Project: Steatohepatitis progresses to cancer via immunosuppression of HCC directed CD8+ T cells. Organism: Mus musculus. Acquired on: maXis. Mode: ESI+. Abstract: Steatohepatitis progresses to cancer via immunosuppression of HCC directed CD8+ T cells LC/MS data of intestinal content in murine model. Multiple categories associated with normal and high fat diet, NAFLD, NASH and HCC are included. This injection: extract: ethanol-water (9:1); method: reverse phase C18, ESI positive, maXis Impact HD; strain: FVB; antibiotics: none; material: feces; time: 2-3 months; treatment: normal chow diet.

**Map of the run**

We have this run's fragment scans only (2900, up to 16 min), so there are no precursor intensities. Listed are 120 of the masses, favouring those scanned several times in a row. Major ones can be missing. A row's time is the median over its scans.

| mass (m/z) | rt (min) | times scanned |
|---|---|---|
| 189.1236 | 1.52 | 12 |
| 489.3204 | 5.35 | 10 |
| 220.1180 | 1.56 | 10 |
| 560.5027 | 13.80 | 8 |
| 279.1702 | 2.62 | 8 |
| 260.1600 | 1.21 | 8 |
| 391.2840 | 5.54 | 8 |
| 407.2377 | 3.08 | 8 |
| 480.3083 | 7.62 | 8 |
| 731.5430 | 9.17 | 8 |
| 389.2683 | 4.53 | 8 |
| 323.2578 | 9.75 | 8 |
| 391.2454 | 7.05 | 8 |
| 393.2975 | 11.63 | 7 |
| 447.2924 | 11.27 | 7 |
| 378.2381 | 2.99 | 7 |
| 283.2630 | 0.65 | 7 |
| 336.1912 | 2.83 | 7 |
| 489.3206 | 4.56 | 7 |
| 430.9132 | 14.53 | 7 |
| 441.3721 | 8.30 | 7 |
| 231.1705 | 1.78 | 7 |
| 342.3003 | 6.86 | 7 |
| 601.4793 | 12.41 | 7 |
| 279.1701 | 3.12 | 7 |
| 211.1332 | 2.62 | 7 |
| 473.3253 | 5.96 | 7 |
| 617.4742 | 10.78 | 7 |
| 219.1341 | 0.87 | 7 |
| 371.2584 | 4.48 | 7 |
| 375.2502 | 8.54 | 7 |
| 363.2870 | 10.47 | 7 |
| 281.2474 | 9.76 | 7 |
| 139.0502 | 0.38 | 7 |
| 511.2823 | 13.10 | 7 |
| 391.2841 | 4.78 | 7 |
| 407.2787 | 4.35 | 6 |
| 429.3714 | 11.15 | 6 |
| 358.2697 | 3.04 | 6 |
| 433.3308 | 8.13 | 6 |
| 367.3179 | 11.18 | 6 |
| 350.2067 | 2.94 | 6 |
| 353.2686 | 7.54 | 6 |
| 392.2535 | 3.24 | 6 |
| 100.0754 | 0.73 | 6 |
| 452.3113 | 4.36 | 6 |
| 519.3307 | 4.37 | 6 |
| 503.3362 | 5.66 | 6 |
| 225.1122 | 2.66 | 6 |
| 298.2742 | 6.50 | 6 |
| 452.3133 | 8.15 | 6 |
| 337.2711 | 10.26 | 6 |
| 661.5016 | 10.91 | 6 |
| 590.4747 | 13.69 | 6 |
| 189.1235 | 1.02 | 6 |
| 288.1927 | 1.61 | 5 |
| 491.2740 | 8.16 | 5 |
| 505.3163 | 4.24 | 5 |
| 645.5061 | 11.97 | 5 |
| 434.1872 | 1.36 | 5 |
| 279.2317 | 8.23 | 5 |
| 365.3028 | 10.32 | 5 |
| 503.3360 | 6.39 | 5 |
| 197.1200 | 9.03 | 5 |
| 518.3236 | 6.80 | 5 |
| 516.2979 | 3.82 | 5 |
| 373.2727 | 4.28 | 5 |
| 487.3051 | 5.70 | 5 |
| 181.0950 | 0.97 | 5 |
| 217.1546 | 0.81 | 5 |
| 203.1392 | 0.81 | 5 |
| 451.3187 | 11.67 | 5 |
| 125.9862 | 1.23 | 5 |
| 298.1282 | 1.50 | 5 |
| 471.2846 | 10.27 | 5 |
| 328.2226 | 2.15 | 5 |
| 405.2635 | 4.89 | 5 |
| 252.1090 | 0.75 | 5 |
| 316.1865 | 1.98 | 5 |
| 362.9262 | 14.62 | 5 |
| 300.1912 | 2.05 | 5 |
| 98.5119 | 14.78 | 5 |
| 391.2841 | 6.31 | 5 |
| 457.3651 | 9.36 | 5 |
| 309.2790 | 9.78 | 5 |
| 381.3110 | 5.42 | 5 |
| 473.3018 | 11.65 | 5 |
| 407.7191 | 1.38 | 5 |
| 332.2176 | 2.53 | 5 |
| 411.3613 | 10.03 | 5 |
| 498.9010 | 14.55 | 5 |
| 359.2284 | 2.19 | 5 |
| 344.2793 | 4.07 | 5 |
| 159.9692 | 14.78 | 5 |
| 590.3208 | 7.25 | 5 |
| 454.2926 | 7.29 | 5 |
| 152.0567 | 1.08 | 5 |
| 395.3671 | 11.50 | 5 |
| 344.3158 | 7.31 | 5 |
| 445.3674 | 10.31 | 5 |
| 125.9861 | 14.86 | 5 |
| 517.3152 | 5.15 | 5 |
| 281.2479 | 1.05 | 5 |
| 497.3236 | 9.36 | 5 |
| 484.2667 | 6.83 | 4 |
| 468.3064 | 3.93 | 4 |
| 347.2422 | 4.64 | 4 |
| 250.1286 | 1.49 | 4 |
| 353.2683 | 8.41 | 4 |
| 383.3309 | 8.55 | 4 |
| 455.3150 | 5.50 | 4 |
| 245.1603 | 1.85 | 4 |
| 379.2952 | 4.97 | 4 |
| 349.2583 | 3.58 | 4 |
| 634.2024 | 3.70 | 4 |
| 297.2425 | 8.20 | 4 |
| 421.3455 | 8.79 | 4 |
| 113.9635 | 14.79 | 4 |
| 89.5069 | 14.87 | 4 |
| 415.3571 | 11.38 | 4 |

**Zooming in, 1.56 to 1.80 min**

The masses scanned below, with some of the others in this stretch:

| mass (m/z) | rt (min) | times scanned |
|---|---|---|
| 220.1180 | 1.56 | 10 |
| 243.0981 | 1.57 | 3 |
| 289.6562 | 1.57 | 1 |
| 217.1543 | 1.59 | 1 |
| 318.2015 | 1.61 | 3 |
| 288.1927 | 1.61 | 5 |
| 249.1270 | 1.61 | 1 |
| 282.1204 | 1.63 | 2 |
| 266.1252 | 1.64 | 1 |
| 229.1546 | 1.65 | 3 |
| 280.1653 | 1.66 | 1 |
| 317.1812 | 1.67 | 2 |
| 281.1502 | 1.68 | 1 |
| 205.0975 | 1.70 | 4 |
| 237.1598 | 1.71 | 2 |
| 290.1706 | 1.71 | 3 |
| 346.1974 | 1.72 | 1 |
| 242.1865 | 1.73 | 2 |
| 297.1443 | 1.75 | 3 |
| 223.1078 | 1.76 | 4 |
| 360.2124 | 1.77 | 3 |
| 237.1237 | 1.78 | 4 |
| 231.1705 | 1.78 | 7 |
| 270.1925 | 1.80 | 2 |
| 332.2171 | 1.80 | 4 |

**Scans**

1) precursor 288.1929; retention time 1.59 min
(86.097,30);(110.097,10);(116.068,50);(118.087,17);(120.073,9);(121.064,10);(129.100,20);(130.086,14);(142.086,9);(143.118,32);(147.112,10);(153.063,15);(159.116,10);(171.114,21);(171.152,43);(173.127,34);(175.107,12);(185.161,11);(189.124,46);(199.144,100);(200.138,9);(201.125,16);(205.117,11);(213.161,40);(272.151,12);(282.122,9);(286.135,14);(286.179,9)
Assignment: Best ion formula, uncertain: C13H26N3O4+. A better scan would help confirm this.

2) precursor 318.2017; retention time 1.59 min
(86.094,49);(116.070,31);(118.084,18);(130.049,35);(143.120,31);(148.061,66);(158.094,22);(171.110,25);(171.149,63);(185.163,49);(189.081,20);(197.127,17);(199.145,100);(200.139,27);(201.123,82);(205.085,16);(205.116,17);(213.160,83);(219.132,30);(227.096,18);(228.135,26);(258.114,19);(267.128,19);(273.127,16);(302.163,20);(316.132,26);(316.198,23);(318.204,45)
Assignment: By mass alone: 116.070 C5H10NO2+. Formula: undetermined. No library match.

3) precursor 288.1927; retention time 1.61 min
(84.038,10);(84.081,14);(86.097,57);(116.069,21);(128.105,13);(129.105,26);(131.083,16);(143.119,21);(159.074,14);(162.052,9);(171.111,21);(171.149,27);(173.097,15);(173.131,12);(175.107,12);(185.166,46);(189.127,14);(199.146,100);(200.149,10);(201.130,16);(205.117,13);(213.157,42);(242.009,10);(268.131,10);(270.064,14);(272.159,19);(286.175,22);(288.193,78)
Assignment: Best ion formula, uncertain: C13H26N3O4+. A better scan would help confirm this.

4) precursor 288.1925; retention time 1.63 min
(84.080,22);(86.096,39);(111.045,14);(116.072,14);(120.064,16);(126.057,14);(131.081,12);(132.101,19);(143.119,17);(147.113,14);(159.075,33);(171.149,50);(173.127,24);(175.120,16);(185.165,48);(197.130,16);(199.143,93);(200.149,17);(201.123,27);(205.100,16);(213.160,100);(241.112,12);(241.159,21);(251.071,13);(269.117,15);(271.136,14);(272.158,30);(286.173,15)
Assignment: C13H26N3O4+; most likely C13H25N3O4 as [M+H]+. No structure assigned. A better scan would help confirm this. Confidence 0.83.
Peaks:
  m/z 213.160 C11H21N2O2+ loss of C2H5NO2
  m/z 201.123 C9H17N2O3+ loss of C4H9NO
  m/z 199.143 C10H19N2O2+ loss of C3H7NO2
  m/z 185.165 C10H21N2O+
  m/z 171.149 C9H19N2O+
  m/z 147.113 C6H15N2O2+
  m/z 132.101 C6H14NO2+
  m/z 131.081 C5H11N2O2+
  m/z 111.045 C6H7O2+
  m/z 86.096 C5H12N+
  m/z 84.080 C5H10N+

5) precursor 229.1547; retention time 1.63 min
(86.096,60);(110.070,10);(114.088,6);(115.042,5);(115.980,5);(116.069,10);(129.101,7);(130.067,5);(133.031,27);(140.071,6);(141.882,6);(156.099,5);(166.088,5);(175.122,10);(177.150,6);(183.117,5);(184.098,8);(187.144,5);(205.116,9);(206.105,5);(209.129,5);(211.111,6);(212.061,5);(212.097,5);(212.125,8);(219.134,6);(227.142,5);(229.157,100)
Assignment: By mass alone: 140.071 C7H10NO2+, 86.096 C5H12N+. Formula: undetermined. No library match.

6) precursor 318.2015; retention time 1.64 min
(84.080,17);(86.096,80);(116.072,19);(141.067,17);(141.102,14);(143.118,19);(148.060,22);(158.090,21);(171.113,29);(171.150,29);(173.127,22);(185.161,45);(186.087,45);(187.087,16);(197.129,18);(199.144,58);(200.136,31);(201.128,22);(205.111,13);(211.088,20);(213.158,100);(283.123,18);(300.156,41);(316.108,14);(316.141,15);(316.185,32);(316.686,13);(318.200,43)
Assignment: By mass alone: 171.150 C9H19N2O+, 143.118 C7H15N2O+, 141.102 C7H13N2O+, 86.096 C5H12N+. Formula: undetermined. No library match.

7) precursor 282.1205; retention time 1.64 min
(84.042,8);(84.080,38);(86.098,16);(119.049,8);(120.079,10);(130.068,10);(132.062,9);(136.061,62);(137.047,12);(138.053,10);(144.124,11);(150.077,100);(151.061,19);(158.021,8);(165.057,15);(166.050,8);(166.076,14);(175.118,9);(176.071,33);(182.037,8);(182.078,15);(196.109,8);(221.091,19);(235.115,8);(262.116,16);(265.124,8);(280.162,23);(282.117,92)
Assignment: Losses from the precursor: C5H8O4 to 150.077. By mass alone: 151.061 C6H7N4O+, 150.077 C6H8N5+, 84.080 C5H10N+. Ranked ion formulas (unconfirmed): C11H16N5O4+ 0.20. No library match.

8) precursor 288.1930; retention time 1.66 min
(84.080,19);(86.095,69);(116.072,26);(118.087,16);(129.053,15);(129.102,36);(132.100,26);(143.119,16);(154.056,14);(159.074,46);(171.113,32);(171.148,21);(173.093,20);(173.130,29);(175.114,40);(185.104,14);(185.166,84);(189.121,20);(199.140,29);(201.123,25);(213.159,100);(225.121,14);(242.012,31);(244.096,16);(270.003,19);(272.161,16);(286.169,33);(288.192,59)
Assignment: Ion formula C13H26N3O4+; adduct and structure open. A better scan would help confirm this.

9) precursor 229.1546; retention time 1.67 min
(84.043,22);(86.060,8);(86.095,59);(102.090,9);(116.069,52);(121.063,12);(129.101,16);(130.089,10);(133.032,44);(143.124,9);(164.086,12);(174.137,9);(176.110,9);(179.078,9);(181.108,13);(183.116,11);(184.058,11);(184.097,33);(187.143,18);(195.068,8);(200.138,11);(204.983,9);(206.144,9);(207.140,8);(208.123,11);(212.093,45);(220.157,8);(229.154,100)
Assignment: Ion formula C11H21N2O3+; adduct and structure open. A better scan would help confirm this.

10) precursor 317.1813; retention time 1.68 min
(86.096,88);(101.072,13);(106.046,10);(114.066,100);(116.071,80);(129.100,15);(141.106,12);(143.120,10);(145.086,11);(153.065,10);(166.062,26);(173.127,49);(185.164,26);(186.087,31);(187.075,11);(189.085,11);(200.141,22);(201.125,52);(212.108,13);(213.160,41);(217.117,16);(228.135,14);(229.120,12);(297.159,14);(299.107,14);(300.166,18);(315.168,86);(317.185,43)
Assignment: C13H25N4O5+; most likely C13H24N4O5 as [M+H]+. No structure assigned. A better scan would help confirm this. Confidence 0.89.
Peaks:
  m/z 317.185 C13H25N4O5+ (precursor)
  m/z 213.160 C11H21N2O2+
  m/z 186.087 C7H12N3O3+
  m/z 185.164 C10H21N2O+
  m/z 166.062 C7H8N3O2+
  m/z 153.065 C7H9N2O2+
  m/z 145.086 C7H13O3+
  m/z 116.071 C5H10NO2+
  m/z 114.066 C4H8N3O+
  m/z 86.096 C5H12N+

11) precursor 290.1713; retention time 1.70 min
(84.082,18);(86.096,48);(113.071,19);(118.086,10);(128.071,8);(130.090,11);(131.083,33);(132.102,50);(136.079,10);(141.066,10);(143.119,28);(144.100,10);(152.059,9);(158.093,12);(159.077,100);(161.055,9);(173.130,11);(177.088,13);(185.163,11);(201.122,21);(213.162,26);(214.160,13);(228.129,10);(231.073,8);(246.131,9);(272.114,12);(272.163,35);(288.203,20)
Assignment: By mass alone: 159.077 C6H11N2O3+, 141.066 C6H9N2O2+, 132.102 C6H14NO2+, 118.086 C5H12NO2+, 113.071 C5H9N2O+, 86.096 C5H12N+. Ranked ion formulas (unconfirmed): C12H24N3O5+ 0.32. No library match.

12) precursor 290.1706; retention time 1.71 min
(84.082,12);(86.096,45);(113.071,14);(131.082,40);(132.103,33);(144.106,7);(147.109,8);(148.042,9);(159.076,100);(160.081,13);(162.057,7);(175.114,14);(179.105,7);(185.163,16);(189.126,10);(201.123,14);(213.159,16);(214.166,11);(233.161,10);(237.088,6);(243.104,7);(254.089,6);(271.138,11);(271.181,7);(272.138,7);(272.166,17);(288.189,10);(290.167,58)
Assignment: By mass alone: 159.076 C6H11N2O3+, 132.103 C6H14NO2+, 131.082 C5H11N2O2+, 113.071 C5H9N2O+, 86.096 C5H12N+. Ranked ion formulas (unconfirmed): C12H24N3O5+ 0.25. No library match.

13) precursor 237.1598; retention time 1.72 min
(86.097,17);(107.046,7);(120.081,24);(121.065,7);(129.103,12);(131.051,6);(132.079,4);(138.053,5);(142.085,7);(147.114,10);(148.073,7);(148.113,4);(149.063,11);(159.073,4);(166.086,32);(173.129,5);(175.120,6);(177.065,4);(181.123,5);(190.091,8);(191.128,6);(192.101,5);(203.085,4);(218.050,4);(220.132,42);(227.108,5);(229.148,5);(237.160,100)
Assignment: Best ion formula, uncertain: C13H21N2O2+.

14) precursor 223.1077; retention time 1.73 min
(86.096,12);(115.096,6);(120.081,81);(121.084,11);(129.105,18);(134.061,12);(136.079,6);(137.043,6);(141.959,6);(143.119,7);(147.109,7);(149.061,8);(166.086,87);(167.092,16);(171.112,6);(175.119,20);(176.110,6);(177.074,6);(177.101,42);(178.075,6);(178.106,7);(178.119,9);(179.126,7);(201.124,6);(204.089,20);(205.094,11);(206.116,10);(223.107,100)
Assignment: [M+H]+ of C11H14N2O3; a weak lead is Glycyl-phenylalanine, NCC(=O)NC(Cc1ccccc1)C(=O)O or something close to it. Confidence 0.54. Likely class: Carboxylic acids and derivatives. A better scan would help confirm this.
Peaks:
  m/z 223.107 C11H15N2O3+ (precursor)
  m/z 204.089 C11H12N2O2+•
  m/z 166.086 C9H12NO2+ loss of C2H3NO
  m/z 120.081 C8H10N+
  m/z 86.096 C5H12N+

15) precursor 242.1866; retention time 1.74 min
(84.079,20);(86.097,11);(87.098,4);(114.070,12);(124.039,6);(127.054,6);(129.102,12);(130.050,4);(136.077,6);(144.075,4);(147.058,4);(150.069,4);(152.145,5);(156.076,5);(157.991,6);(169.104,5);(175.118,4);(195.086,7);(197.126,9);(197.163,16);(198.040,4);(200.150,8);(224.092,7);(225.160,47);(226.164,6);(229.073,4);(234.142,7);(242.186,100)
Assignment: Best ion formula, uncertain: C12H24N3O2+.

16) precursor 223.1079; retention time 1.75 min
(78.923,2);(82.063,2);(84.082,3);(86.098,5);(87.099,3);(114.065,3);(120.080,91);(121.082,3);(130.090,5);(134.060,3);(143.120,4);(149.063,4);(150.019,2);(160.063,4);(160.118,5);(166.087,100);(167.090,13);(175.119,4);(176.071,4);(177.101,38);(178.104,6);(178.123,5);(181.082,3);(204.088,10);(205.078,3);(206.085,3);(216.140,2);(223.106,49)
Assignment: [M+H]+ of C11H14N2O3; a weak lead is Glycyl-phenylalanine, NCC(=O)NC(Cc1ccccc1)C(=O)O or something close to it. Confidence 0.54. Likely class: Carboxylic acids and derivatives. A better scan would help confirm this.
Peaks:
  m/z 223.106 C11H15N2O3+ (precursor)
  m/z 166.087 C9H12NO2+ loss of C2H3NO
  m/z 120.080 C8H10N+

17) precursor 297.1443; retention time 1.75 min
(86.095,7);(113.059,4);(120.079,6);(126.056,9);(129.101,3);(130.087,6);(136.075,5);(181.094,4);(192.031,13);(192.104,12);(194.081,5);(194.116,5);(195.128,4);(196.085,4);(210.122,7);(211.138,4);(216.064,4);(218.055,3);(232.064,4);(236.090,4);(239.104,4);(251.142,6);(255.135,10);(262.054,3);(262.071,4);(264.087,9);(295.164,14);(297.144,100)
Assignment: Ion formula C14H21N2O5+; adduct and structure open. A better scan would help confirm this.

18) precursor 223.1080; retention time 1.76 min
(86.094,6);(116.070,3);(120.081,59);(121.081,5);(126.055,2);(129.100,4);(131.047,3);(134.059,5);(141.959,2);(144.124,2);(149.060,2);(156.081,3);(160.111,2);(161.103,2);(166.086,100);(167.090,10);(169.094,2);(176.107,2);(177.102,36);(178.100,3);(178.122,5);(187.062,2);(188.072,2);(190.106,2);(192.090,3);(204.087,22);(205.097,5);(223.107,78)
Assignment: [M+H]+ of C11H14N2O3; a weak lead is Glycyl-phenylalanine, NCC(=O)NC(Cc1ccccc1)C(=O)O or something close to it. Confidence 0.57. Likely class: Carboxylic acids and derivatives.
Peaks:
  m/z 223.107 C11H15N2O3+ (precursor)
  m/z 205.097 C11H13N2O2+ loss of H2O
  m/z 177.102 C10H13N2O+ loss of CH2O2
  m/z 166.086 C9H12NO2+ loss of C2H3NO
  m/z 134.059 C8H8NO+ loss of C3H7NO2
  m/z 120.081 C8H10N+

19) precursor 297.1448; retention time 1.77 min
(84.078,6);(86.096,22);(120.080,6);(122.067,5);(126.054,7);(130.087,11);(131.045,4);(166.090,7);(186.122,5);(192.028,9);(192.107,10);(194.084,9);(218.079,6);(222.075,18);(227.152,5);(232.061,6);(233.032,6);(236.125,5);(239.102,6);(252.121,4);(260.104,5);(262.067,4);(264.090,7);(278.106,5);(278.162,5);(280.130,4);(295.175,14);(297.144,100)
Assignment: Ion formula C14H21N2O5+; adduct and structure open. A better scan would help confirm this.

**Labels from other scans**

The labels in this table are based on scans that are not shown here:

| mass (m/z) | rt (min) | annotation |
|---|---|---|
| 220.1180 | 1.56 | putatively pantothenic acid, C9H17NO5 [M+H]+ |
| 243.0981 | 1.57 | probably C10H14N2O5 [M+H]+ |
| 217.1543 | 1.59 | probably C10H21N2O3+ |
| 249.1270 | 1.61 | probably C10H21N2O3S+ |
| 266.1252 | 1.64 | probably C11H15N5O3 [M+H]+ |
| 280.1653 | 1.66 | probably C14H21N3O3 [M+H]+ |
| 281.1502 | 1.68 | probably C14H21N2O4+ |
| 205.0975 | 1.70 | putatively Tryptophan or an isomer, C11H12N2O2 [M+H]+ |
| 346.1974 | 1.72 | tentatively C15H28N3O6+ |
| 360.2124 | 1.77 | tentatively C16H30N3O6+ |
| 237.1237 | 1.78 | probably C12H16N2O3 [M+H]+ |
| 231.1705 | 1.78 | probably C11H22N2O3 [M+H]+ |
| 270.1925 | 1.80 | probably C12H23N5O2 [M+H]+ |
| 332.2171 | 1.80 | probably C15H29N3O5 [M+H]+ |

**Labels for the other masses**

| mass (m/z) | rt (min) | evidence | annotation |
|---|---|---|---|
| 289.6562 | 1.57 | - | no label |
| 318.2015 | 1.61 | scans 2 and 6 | no label |
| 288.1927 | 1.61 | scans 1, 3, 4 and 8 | probably C13H25N3O4 [M+H]+ |
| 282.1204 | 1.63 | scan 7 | no label |
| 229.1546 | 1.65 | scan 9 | probably C11H21N2O3+ |
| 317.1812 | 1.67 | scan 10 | probably C13H24N4O5 [M+H]+ |
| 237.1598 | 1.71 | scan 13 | tentatively C13H21N2O2+ |
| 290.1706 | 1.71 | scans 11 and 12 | no label |
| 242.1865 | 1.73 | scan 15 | tentatively C12H24N3O2+ |
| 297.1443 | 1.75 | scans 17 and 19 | probably C14H21N2O5+ |
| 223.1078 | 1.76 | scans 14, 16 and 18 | tentatively Glycyl-phenylalanine or an isomer, C11H14N2O3 [M+H]+ |